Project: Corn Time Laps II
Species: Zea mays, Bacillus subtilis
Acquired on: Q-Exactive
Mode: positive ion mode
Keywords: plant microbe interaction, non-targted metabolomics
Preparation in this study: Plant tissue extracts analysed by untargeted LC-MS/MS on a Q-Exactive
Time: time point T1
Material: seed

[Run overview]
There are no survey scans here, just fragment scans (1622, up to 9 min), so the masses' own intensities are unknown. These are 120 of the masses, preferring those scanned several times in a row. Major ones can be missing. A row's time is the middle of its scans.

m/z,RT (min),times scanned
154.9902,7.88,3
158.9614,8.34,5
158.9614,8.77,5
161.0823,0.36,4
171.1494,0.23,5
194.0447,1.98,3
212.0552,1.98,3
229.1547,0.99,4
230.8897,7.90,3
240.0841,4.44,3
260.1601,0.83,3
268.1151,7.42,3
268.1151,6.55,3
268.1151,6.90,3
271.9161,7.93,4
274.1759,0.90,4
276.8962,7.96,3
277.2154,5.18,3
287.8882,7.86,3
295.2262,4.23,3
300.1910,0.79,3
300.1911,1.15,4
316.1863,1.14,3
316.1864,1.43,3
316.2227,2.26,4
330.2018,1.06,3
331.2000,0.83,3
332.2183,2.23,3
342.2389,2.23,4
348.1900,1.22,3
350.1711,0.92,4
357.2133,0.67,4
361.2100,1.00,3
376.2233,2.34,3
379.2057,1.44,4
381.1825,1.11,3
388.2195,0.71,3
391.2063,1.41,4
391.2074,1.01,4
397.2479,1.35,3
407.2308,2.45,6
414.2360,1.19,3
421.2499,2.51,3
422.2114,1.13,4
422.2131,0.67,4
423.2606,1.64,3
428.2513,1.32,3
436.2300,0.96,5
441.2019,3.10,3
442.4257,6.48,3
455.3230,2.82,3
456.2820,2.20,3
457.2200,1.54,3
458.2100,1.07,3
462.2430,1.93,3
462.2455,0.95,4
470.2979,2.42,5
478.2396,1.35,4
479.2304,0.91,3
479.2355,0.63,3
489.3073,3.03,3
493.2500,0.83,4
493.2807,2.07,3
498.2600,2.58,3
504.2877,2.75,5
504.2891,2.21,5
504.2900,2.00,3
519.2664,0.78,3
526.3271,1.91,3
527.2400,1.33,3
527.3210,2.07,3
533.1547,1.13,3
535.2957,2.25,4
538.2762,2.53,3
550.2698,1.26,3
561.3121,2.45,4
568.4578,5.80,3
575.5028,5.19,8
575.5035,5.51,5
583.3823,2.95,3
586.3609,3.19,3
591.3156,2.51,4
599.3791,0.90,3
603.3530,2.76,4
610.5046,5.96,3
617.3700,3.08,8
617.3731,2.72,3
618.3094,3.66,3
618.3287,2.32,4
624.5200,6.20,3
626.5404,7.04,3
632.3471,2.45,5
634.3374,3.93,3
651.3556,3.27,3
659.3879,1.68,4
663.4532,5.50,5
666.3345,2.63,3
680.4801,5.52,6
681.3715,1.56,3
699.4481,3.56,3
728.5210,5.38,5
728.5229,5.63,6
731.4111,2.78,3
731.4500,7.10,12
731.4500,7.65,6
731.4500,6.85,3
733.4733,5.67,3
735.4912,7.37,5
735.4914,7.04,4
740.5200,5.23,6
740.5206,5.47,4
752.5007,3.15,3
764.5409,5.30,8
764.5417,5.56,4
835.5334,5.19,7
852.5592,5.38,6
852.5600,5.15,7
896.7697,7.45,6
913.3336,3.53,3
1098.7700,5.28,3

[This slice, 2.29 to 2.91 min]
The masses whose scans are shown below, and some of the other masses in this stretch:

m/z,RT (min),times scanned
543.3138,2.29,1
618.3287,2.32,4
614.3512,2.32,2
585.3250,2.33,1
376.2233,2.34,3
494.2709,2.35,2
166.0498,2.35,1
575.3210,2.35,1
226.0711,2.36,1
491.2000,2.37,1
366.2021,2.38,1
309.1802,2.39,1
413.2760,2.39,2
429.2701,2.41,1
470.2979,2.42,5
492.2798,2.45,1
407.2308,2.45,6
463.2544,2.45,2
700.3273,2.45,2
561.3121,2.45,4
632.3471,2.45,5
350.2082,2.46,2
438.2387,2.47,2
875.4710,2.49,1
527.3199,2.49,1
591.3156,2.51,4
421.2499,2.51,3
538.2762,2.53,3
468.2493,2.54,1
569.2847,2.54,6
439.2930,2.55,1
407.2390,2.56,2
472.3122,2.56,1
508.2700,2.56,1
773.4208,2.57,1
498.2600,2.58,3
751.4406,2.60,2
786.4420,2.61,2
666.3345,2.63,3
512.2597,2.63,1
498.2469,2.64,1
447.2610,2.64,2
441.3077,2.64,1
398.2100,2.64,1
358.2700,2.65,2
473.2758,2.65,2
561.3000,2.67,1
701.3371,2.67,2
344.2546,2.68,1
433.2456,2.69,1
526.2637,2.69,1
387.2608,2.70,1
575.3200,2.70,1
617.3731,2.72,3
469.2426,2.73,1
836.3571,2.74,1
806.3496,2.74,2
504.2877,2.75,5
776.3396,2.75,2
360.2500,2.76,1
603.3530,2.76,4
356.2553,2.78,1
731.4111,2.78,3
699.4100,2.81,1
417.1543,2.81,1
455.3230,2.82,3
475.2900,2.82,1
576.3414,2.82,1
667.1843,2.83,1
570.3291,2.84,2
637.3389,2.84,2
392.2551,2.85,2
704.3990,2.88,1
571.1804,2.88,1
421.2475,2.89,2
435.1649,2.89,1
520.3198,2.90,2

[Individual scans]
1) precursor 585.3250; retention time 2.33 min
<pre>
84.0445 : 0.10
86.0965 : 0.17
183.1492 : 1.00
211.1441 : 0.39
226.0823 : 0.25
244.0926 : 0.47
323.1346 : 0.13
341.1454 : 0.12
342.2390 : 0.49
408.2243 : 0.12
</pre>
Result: C26H45N6O9+; most likely C26H44N6O9 as [M+H]+. No structure assigned. Likely class: Polypeptides.
Peaks: 342.2390 C17H32N3O4+; 341.1454 C14H21N4O6+; 244.0926 C9H14N3O5+; 226.0823 C9H12N3O4+; 211.1441 C11H19N2O2+; 183.1492 C10H19N2O+; 86.0965 C5H12N+; 84.0445 C4H6NO+

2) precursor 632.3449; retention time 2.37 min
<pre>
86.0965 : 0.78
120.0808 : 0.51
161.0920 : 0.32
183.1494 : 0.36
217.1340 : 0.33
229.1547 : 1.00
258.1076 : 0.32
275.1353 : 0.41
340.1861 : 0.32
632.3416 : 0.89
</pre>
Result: Small ions: 161.0920 C6H13N2O3+, 120.0808 C8H10N+, 86.0965 C5H12N+. Commonly read as 120.0808 (phenylalanine immonium), 86.0965 (leucine or isoleucine immonium), though other structures fit.

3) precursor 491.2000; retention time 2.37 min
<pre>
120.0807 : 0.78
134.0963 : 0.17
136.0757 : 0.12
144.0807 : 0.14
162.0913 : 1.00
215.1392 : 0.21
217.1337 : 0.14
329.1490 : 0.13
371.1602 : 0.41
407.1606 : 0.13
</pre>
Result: Mass differences fit C6H10O5 to 329.1490. Small ions: 144.0807 C10H10N+, 134.0963 C9H12N+, 120.0807 C8H10N+. Commonly read as 120.0807 (phenylalanine immonium), though other structures fit.

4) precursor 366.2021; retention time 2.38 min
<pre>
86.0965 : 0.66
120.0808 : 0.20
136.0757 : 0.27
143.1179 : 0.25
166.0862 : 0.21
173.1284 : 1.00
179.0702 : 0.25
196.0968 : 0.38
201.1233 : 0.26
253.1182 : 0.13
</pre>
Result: C18H28N3O5+; most likely C18H27N3O5 as [M+H]+. No structure assigned.
Peaks: 253.1182 C12H17N2O4+; 201.1233 C9H17N2O3+; 196.0968 C10H14NO3+; 179.0702 C10H11O3+; 173.1284 C8H17N2O2+; 166.0862 C9H12NO2+; 143.1179 C7H15N2O+; 136.0757 C8H10NO+; 120.0808 C8H10N+; 86.0965 C5H12N+

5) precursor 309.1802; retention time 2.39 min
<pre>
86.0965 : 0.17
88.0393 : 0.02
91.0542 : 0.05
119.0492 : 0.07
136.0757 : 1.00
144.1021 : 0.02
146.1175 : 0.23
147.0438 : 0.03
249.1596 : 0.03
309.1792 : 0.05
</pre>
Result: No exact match. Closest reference: H-Tyr-Leu-OH, CC(C)CC(NC(=O)C(N)Cc1ccc(O)cc1)C(=O)O ([M+H]+ 295.1652), shifted by +14.0157 (+CH2). 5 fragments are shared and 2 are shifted. That gives C16H24N2O4 ([M+H]+). Probably one more CH2 (methylated form or homolog); the site is not known. Treat the relationship as a lead only.
Peaks: 309.1792 C16H25N2O4+ (precursor); 249.1596 C14H21N2O2+ loss of C2H4O2; 147.0438 C9H7O2+; 146.1175 C7H16NO2+; 144.1021 C7H14NO2+; 136.0757 C8H10NO+; 119.0492 C8H7O+; 91.0542 C7H7+; 86.0965 C5H12N+

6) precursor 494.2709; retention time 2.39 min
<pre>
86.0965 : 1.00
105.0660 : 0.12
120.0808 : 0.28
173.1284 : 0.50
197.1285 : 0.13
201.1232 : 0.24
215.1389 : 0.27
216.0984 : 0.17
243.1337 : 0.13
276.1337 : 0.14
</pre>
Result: C21H40N3O10+; most likely C21H39N3O10 as [M+H]+. No structure assigned. This scan alone may not settle the call.
Peaks: 243.1337 C11H19N2O4+; 216.0984 C8H14N3O4+; 215.1389 C10H19N2O3+; 201.1232 C9H17N2O3+; 197.1285 C10H17N2O2+; 173.1284 C8H17N2O2+; 120.0808 C8H10N+; 105.0660 C3H9N2O2+; 86.0965 C5H12N+

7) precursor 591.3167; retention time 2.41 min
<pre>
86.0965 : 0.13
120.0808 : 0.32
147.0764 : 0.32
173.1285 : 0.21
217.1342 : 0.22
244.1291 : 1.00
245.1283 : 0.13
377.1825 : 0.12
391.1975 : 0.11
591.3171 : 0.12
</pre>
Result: Ion formula probably C28H43N6O8+. This scan alone may not settle the call.
Peaks: 591.3171 C28H43N6O8+ (precursor); 391.1975 C19H27N4O5+; 377.1825 C18H25N4O5+; 245.1283 C14H17N2O2+; 244.1291 C10H18N3O4+; 217.1342 C13H17N2O+; 173.1285 C8H17N2O2+; 147.0764 C5H11N2O3+; 120.0808 C8H10N+; 86.0965 C5H12N+

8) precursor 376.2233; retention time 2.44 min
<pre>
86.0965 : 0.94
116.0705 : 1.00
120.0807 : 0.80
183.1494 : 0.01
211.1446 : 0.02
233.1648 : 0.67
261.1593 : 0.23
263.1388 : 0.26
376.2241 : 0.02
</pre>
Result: [M+H]+ of C20H29N3O4; a weak lead is Leu-Phe-Pro, CC(C)CC(N)C(=O)NC(Cc1ccccc1)C(=O)N1CCCC1C(=O)O or something close to it.
Candidates for C20H29N3O4 [M+H]+, with the chance of each: Leu-Phe-Pro, CC(C)CC(N)C(=O)NC(Cc1ccccc1)C(=O)N1CCCC1C(=O)O, p=25%; Ile-Phe-Pro, CCC(C)C(N)C(=O)NC(Cc1ccccc1)C(=O)N1CCCC1C(=O)O, p=9%; Phe-Leu-Pro, CC(C)CC(NC(=O)C(N)Cc1ccccc1)C(=O)N1CCCC1C(=O)O, p=4%; Phe-Ile-Pro, CCC(C)C(NC(=O)C(N)Cc1ccccc1)C(=O)N1CCCC1C(=O)O, p=4%; none of these, p=58%
Peaks: 376.2241 C20H30N3O4+ (precursor); 263.1388 C14H19N2O3+; 261.1593 C15H21N2O2+; 233.1648 C14H21N2O+; 120.0807 C8H10N+; 116.0705 C5H10NO2+; 86.0965 C5H12N+

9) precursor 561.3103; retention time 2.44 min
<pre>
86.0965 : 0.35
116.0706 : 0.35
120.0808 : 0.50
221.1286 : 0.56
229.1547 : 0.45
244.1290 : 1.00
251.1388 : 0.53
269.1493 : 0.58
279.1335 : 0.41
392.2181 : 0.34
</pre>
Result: Small ions: 120.0808 C8H10N+, 116.0706 C5H10NO2+, 86.0965 C5H12N+. Commonly read as 120.0808 (phenylalanine immonium), 86.0965 (leucine or isoleucine immonium), though other structures fit.

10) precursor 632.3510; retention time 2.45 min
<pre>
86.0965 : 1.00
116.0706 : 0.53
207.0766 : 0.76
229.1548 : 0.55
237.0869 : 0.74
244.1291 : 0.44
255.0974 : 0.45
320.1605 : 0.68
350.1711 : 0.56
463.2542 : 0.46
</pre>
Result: C28H50N5O11+; most likely C28H49N5O11 as [M+H]+. No structure assigned. This scan alone may not settle the call.
Peaks: 463.2542 C22H39O10+; 350.1711 C17H24N3O5+; 320.1605 C16H22N3O4+; 255.0974 C11H15N2O5+; 244.1291 C10H18N3O4+; 237.0869 C11H13N2O4+; 229.1548 C11H21N2O3+; 207.0766 C10H11N2O3+; 116.0706 C5H10NO2+; 86.0965 C5H12N+

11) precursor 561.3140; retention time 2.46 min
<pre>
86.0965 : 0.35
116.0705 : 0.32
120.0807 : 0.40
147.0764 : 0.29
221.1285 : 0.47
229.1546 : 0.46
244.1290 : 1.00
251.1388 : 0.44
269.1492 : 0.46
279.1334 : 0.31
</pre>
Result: Small ions: 147.0764 C5H11N2O3+, 120.0807 C8H10N+, 116.0705 C5H10NO2+, 86.0965 C5H12N+. Commonly read as 120.0807 (phenylalanine immonium), 86.0965 (leucine or isoleucine immonium), though other structures fit.

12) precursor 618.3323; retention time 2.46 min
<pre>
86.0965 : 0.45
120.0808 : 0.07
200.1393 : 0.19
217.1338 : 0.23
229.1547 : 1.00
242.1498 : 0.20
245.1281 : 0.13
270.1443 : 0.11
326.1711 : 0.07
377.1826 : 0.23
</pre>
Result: Small ions: 120.0808 C8H10N+, 86.0965 C5H12N+. Commonly read as 86.0965 (leucine or isoleucine immonium), though other structures fit.

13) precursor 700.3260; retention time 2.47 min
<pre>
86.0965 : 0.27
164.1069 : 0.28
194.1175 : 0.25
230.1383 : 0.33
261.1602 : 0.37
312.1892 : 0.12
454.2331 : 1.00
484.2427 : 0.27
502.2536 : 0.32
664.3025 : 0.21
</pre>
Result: Mass differences fit 2 H2O to 664.3025. Small ions: 86.0965 C5H12N+. Commonly read as 86.0965 (leucine or isoleucine immonium), though other structures fit.

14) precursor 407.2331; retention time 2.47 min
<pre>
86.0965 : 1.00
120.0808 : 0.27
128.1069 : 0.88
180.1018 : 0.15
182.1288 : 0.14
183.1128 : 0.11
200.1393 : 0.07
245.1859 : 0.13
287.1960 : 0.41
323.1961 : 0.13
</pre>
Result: Small ions: 120.0808 C8H10N+, 86.0965 C5H12N+. Commonly read as 120.0808 (phenylalanine immonium), 86.0965 (leucine or isoleucine immonium), though other structures fit. Tentative formulas, best first: C17H35N4O5S+, score 0.17.

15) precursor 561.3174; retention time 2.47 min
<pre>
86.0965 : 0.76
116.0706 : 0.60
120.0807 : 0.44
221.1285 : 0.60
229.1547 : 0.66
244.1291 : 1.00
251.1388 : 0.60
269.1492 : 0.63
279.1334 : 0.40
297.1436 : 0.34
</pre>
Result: Small ions: 120.0807 C8H10N+, 116.0706 C5H10NO2+, 86.0965 C5H12N+. Commonly read as 120.0807 (phenylalanine immonium), 86.0965 (leucine or isoleucine immonium), though other structures fit. Tentative formulas, best first: C30H45N2O8+, score 0.08.

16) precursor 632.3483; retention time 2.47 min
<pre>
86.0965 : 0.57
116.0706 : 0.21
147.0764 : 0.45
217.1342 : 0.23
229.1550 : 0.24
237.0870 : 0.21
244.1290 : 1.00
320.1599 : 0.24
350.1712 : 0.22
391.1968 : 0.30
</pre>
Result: C28H50N5O11+; most likely C28H49N5O11 as [M+H]+. No structure assigned. This scan alone may not settle the call.
Peaks: 391.1968 C18H31O9+; 350.1712 C17H24N3O5+; 320.1599 C16H22N3O4+; 244.1290 C10H18N3O4+; 237.0870 C11H13N2O4+; 229.1550 C11H21N2O3+; 217.1342 C13H17N2O+; 147.0764 C5H11N2O3+; 116.0706 C5H10NO2+; 86.0965 C5H12N+

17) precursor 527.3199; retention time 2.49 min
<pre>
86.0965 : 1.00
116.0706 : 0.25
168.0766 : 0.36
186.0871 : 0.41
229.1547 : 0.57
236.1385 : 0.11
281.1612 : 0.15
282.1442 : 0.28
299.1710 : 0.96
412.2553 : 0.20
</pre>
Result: C24H43N6O7+; most likely C24H42N6O7 as [M+H]+. No structure assigned.
Peaks: 412.2553 C19H34N5O5+; 299.1710 C13H23N4O4+; 282.1442 C13H20N3O4+; 236.1385 C12H18N3O2+; 229.1547 C11H21N2O3+; 186.0871 C7H12N3O3+; 168.0766 C7H10N3O2+; 116.0706 C5H10NO2+; 86.0965 C5H12N+

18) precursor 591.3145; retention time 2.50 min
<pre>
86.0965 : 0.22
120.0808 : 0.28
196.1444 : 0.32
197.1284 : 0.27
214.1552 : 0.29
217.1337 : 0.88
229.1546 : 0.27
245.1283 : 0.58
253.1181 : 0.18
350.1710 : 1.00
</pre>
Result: C28H43N6O8+; most likely C28H42N6O8 as [M+H]+. No structure assigned. Likely class: Polypeptides. This scan alone may not settle the call.
Peaks: 350.1710 C17H24N3O5+; 245.1283 C14H17N2O2+; 229.1546 C11H21N2O3+; 217.1337 C13H17N2O+; 214.1552 C10H20N3O2+; 197.1284 C10H17N2O2+; 196.1444 C10H18N3O+; 120.0808 C8H10N+; 86.0965 C5H12N+

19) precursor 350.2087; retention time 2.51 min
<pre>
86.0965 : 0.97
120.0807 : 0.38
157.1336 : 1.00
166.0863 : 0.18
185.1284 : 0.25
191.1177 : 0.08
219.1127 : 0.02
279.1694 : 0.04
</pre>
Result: [M+H]+ of C18H27N3O4; probably Ile-Ala-Phe, CCC(C)C(N)C(=O)NC(C)C(=O)NC(Cc1ccccc1)C(=O)O or a near isomer. Likely class: Polypeptides.
Peaks: 191.1177 C11H15N2O+; 185.1284 C9H17N2O2+; 166.0863 C9H12NO2+; 157.1336 C8H17N2O+; 120.0807 C8H10N+; 86.0965 C5H12N+

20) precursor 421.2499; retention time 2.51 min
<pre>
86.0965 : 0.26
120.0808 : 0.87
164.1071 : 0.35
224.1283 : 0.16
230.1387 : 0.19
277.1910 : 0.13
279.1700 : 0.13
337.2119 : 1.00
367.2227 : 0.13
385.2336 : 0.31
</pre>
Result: Small ions: 120.0808 C8H10N+, 86.0965 C5H12N+. Commonly read as 120.0808 (phenylalanine immonium), 86.0965 (leucine or isoleucine immonium), though other structures fit.

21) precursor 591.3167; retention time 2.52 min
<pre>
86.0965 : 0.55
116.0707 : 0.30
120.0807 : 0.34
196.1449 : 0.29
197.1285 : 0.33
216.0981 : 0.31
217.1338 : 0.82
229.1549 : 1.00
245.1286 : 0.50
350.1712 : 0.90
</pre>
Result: Ion formula probably C28H43N6O8+. This scan alone may not settle the call.
Peaks: 350.1712 C17H24N3O5+; 245.1286 C14H17N2O2+; 229.1549 C11H21N2O3+; 217.1338 C13H17N2O+; 216.0981 C8H14N3O4+; 197.1285 C10H17N2O2+; 196.1449 C10H18N3O+; 120.0807 C8H10N+; 116.0707 C5H10NO2+; 86.0965 C5H12N+

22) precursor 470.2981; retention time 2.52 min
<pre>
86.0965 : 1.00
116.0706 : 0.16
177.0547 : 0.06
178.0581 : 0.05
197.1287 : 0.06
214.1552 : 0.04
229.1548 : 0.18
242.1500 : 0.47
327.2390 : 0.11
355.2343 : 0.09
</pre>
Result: C22H40N5O6+; most likely C22H39N5O6 as [M+H]+. No structure assigned.
Peaks: 355.2343 C17H31N4O4+; 327.2390 C16H31N4O3+; 242.1500 C11H20N3O3+; 229.1548 C11H21N2O3+; 214.1552 C10H20N3O2+; 197.1287 C10H17N2O2+; 177.0547 C10H9O3+; 116.0706 C5H10NO2+; 86.0965 C5H12N+

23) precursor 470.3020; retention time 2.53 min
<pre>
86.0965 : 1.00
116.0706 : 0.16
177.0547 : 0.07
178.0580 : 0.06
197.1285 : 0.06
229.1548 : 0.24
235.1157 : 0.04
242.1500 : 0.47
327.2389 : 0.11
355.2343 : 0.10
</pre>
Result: Small ions: 116.0706 C5H10NO2+, 86.0965 C5H12N+. Commonly read as 86.0965 (leucine or isoleucine immonium), though other structures fit.

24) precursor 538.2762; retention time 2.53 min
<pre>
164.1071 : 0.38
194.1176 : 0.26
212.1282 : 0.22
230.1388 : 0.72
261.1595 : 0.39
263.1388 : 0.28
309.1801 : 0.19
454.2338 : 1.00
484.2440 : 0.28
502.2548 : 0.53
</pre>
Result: C26H40N3O9+; most likely C26H39N3O9 as [M+H]+. No structure assigned.
Candidates for C26H39N3O9 [M+H]+, with the chance of each: CC(C)CC(NCC(=O)C(O)C(O)C(O)CO)C(=O)N1CCCC1C(=O)NC(Cc1ccccc1)C(=O)O (in silico), p=11%; CCC(C)C(NCC(=O)C(O)C(O)C(O)CO)C(=O)N1CCCC1C(=O)NC(Cc1ccccc1)C(=O)O (in silico), p=5%; none of these, p=84%
Peaks: 502.2548 C26H36N3O7+ loss of 2 H2O; 484.2440 C26H34N3O6+ loss of 3 H2O; 454.2338 C25H32N3O5+; 309.1801 C16H25N2O4+; 263.1388 C14H19N2O3+; 261.1595 C15H21N2O2+; 230.1388 C11H20NO4+; 212.1282 C11H18NO3+; 194.1176 C11H16NO2+; 164.1071 C10H14NO+

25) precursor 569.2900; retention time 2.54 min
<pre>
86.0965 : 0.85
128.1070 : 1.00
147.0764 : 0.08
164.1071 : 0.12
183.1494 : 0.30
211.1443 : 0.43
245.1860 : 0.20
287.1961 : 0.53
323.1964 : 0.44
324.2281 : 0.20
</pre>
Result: Mass differences fit C12H20O10 to 245.1860. Small ions: 147.0764 C5H11N2O3+, 86.0965 C5H12N+. Commonly read as 86.0965 (leucine or isoleucine immonium), though other structures fit.

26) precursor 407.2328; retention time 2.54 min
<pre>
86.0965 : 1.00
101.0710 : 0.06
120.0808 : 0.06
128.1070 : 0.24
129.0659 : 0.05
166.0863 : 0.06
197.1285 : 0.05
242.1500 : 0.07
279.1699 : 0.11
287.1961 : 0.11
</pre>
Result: Small ions: 120.0808 C8H10N+, 101.0710 C4H9N2O+, 86.0965 C5H12N+. Commonly read as 86.0965 (leucine or isoleucine immonium), though other structures fit. Tentative formulas, best first: C17H35N4O5S+, score 0.22.

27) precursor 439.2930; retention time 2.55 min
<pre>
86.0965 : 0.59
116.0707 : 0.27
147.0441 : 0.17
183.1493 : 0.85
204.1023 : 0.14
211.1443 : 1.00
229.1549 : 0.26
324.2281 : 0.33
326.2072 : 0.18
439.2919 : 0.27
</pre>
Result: C22H39N4O5+; most likely C22H38N4O5 as [M+H]+. No structure assigned.
Candidates for C22H38N4O5 [M+H]+, with the chance of each: CC(C)CC(N)C(=O)N1CCCC1C(=O)NC(CC(C)C)C(=O)N1CCCC1C(=O)O (in silico), p=7%; CCC(C)C(N)C(=O)N1CCCC1C(=O)NC(CC(C)C)C(=O)N1CCCC1C(=O)O (in silico), p=4%; CCC(C)C(NC(=O)C1CCCN1C(=O)C(N)CC(C)C)C(=O)N1CCCC1C(=O)O (in silico), p=3%; none of these, p=86%
Peaks: 439.2919 C22H39N4O5+ (precursor); 326.2072 C16H28N3O4+; 324.2281 C17H30N3O3+; 229.1549 C11H21N2O3+; 211.1443 C11H19N2O2+; 204.1023 C12H14NO2+; 183.1493 C10H19N2O+; 147.0441 C9H7O2+; 116.0707 C5H10NO2+; 86.0965 C5H12N+

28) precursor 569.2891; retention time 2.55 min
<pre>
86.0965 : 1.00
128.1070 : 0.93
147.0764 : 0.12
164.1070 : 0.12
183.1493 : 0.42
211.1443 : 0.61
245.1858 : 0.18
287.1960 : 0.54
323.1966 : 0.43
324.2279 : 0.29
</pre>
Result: Mass differences fit C12H20O10 to 245.1858. Small ions: 86.0965 C5H12N+. Commonly read as 86.0965 (leucine or isoleucine immonium), though other structures fit.

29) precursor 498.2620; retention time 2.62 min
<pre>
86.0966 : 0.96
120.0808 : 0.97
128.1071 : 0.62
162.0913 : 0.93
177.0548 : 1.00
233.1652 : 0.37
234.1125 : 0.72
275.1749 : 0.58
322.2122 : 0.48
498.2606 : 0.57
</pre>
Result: Di-feruloyl-spermidine, COc1cc(C=CC(=O)NCCCCNCCCNC(=O)C=Cc2ccc(O)c(OC)c2)ccc1O or a close isomer (C27H35N3O6, [M+H]+). Likely class: Phenols. This scan alone may not settle the call.
Candidates for C27H35N3O6 [M+H]+, with the chance of each: Di-feruloyl-spermidine, COc1cc(C=CC(=O)NCCCCNCCCNC(=O)C=Cc2ccc(O)c(OC)c2)ccc1O, p=38%; COc1cc(C=CC(=O)NCCCN(CCCCN)C(=O)C=Cc2ccc(O)c(OC)c2)ccc1O, p=13%; COc1cc(C=CC(=O)NCCCCN(CCCN)C(=O)C=Cc2ccc(O)c(OC)c2)ccc1O, p=9%; none of these, p=40%
Peaks: 498.2606 C27H36N3O6+ (precursor); 322.2122 C17H28N3O3+; 275.1749 C16H23N2O2+; 234.1125 C13H16NO3+; 233.1652 C14H21N2O+; 177.0548 C10H9O3+; 162.0913 C10H12NO+; 128.1071 C7H14NO+; 120.0808 C8H10N+; 86.0966 C5H12N+

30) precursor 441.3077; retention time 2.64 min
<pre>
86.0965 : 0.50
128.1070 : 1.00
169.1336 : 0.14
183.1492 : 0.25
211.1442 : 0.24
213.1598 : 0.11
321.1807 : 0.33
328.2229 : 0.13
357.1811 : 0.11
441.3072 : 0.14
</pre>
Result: C22H41N4O5+; most likely C22H40N4O5 as [M+H]+. No structure assigned.
Peaks: 441.3072 C22H41N4O5+ (precursor); 328.2229 C16H30N3O4+; 213.1598 C11H21N2O2+; 211.1442 C11H19N2O2+; 183.1492 C10H19N2O+; 169.1336 C9H17N2O+; 128.1070 C7H14NO+; 86.0965 C5H12N+

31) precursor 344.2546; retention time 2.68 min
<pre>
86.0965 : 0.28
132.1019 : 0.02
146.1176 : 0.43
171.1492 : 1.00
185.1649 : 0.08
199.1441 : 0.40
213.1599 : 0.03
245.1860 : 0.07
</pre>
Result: C17H34N3O4+; most likely C17H33N3O4 as [M+H]+. No structure assigned.
Peaks: 245.1860 C12H25N2O3+ loss of C5H9NO; 199.1441 C10H19N2O2+; 185.1649 C10H21N2O+; 171.1492 C9H19N2O+; 146.1176 C7H16NO2+; 86.0965 C5H12N+

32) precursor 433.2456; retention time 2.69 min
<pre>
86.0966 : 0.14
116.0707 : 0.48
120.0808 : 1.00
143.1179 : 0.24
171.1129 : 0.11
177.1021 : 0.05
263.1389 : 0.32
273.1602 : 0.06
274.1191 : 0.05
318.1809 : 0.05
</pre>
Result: C22H33N4O5+; most likely C22H32N4O5 as [M+H]+. No structure assigned.
Candidates for C22H32N4O5 [M+H]+, with the chance of each: CC(C)CC(NC(=O)CN)C(=O)NC(Cc1ccccc1)C(=O)N1CCCC1C(=O)O (in silico), p=9%; CCC(C)C(NC(=O)CN)C(=O)NC(Cc1ccccc1)C(=O)N1CCCC1C(=O)O (in silico), p=5%; none of these, p=86%
Peaks: 318.1809 C17H24N3O3+; 274.1191 C14H16N3O3+; 273.1602 C16H21N2O2+; 263.1389 C14H19N2O3+; 177.1021 C10H13N2O+; 171.1129 C8H15N2O2+; 143.1179 C7H15N2O+; 120.0808 C8H10N+; 116.0707 C5H10NO2+; 86.0966 C5H12N+

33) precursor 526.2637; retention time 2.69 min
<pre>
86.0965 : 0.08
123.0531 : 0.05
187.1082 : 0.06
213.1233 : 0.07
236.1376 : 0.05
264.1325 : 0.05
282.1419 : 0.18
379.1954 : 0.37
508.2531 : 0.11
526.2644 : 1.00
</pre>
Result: C25H37N5NaO6+; most likely C25H37N5O6 as [M+Na]+. No structure assigned.
Peaks: 526.2644 C25H37N5NaO6+ (precursor); 508.2531 C25H35N5NaO5+ loss of H2O; 236.1376 C10H19N3NaO2+; 213.1233 C10H17N2O3+; 123.0531 C4H8N2NaO+; 86.0965 C5H12N+

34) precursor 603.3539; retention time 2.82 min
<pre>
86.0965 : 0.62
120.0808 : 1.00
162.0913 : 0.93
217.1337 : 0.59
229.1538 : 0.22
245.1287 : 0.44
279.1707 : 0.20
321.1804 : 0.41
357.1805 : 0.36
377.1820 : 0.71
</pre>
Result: Ion formula probably C30H47N6O7+. This scan alone may not settle the call.
Peaks: 377.1820 C18H25N4O5+; 357.1805 C20H25N2O4+; 279.1707 C15H23N2O3+; 245.1287 C14H17N2O2+; 229.1538 C11H21N2O3+; 217.1337 C13H17N2O+; 162.0913 C10H12NO+; 120.0808 C8H10N+; 86.0965 C5H12N+

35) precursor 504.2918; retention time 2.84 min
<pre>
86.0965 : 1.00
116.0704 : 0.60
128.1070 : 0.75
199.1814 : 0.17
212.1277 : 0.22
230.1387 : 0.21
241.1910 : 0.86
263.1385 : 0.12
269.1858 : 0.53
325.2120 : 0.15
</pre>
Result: C23H42N3O9+; most likely C23H41N3O9 as [M+H]+. No structure assigned.
Peaks: 325.2120 C17H29N2O4+; 269.1858 C14H25N2O3+; 263.1385 C14H19N2O3+; 241.1910 C13H25N2O2+; 230.1387 C11H20NO4+; 212.1277 C11H18NO3+; 199.1814 C11H23N2O+; 128.1070 C7H14NO+; 116.0704 C5H10NO2+; 86.0965 C5H12N+

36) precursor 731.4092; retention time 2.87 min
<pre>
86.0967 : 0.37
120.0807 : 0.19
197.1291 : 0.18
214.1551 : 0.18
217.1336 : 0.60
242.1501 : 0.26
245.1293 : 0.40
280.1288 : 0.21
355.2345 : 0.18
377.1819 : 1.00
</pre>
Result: C35H55N8O9+; most likely C35H54N8O9 as [M+H]+. No structure assigned. This scan alone may not settle the call.
Candidates for C35H54N8O9 [M+H]+, with the chance of each: CC(C)CC(N)C(=O)N1CCCC1C(=O)NC(Cc1ccccc1)C(=O)NC(CC(N)=O)C(=O)NC(CCC(N)=O)C(=O)NC(CC(C)C)C(=O)O, p=11%; none of these, p=89%
Peaks: 245.1293 C14H17N2O2+; 242.1501 C11H20N3O3+; 217.1336 C13H17N2O+; 214.1551 C10H20N3O2+; 197.1291 C10H17N2O2+; 120.0807 C8H10N+; 86.0967 C5H12N+

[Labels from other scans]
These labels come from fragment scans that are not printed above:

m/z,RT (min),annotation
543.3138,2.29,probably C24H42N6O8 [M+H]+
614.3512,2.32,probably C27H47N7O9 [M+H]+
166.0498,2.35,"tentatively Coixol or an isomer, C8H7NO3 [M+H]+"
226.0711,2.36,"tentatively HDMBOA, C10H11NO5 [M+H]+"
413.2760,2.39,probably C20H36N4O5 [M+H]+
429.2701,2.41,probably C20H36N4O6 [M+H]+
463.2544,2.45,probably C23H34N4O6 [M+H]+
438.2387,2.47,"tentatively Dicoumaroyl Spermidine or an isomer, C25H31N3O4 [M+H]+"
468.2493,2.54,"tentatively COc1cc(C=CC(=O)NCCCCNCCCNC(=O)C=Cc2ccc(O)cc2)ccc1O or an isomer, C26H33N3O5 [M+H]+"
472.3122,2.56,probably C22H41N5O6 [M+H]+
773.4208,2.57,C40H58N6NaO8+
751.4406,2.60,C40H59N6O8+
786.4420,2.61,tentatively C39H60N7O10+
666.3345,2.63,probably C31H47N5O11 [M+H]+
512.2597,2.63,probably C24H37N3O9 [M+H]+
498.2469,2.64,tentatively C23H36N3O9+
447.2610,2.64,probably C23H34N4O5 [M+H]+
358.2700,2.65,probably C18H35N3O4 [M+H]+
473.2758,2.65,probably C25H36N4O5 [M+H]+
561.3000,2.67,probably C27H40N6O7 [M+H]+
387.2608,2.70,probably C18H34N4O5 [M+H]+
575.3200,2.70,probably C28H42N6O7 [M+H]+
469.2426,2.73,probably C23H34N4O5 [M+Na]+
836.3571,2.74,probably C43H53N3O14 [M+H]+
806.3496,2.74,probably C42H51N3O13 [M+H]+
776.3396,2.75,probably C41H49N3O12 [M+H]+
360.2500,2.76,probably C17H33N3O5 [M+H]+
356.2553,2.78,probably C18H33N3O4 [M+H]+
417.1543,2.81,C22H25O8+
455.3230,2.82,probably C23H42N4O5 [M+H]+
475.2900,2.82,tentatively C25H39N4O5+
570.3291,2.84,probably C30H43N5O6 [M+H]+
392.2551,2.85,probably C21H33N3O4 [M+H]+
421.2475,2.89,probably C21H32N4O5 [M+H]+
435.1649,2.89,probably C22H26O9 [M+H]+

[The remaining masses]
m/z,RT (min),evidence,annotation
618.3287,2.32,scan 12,unknown
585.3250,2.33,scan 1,probably C26H44N6O9 [M+H]+
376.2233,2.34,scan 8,"tentatively Leu-Phe-Pro or an isomer, C20H29N3O4 [M+H]+"
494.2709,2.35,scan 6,probably C21H39N3O10 [M+H]+
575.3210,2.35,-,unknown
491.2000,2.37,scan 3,unknown
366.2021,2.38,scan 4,probably C18H27N3O5 [M+H]+
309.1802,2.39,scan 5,probably C16H24N2O4 [M+H]+
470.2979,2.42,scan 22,probably C22H39N5O6 [M+H]+
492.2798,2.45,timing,probably [M+Na]+ of the molecule that gives 470.2979 (C22H39N5O6)
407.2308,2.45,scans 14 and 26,unknown
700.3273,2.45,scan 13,unknown
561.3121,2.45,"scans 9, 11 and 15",unknown
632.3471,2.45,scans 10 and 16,probably C28H49N5O11 [M+H]+
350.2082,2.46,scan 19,"likely Ile-Ala-Phe or an isomer, C18H27N3O4 [M+H]+"
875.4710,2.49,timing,probably [2M+H]+ of the molecule that gives 438.2387 (tentatively Dicoumaroyl Spermidine or an isomer)
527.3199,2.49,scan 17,probably C24H42N6O7 [M+H]+
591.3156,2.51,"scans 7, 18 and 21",probably C28H42N6O8 [M+H]+
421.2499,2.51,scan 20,unknown
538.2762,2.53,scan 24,probably C26H39N3O9 [M+H]+
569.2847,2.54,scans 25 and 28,unknown
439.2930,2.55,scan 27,probably C22H38N4O5 [M+H]+
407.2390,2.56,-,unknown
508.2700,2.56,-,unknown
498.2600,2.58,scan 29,"likely Di-feruloyl-spermidine or an isomer, C27H35N3O6 [M+H]+"
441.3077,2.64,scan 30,probably C22H40N4O5 [M+H]+
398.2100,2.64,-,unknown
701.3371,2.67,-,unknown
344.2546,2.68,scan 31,probably C17H33N3O4 [M+H]+
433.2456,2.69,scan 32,probably C22H32N4O5 [M+H]+
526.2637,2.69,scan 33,probably C25H37N5O6 [M+Na]+
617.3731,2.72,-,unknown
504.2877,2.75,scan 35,probably C23H41N3O9 [M+H]+
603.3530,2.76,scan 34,tentatively C30H47N6O7+
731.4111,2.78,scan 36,probably C35H54N8O9 [M+H]+
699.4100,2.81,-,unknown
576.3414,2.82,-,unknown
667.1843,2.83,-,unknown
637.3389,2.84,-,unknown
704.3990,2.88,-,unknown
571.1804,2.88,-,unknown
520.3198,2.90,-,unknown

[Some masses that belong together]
- At 2.42 min, 2 masses probably come from one molecule, C22H39N5O6: 470.2979 [M+H]+ and 492.2798 [M+Na]+.
- At 2.47 min, 2 masses probably come from one molecule, tentatively Dicoumaroyl Spermidine or an isomer (C25H31N3O4): 438.2387 [M+H]+ and 875.4710 [2M+H]+.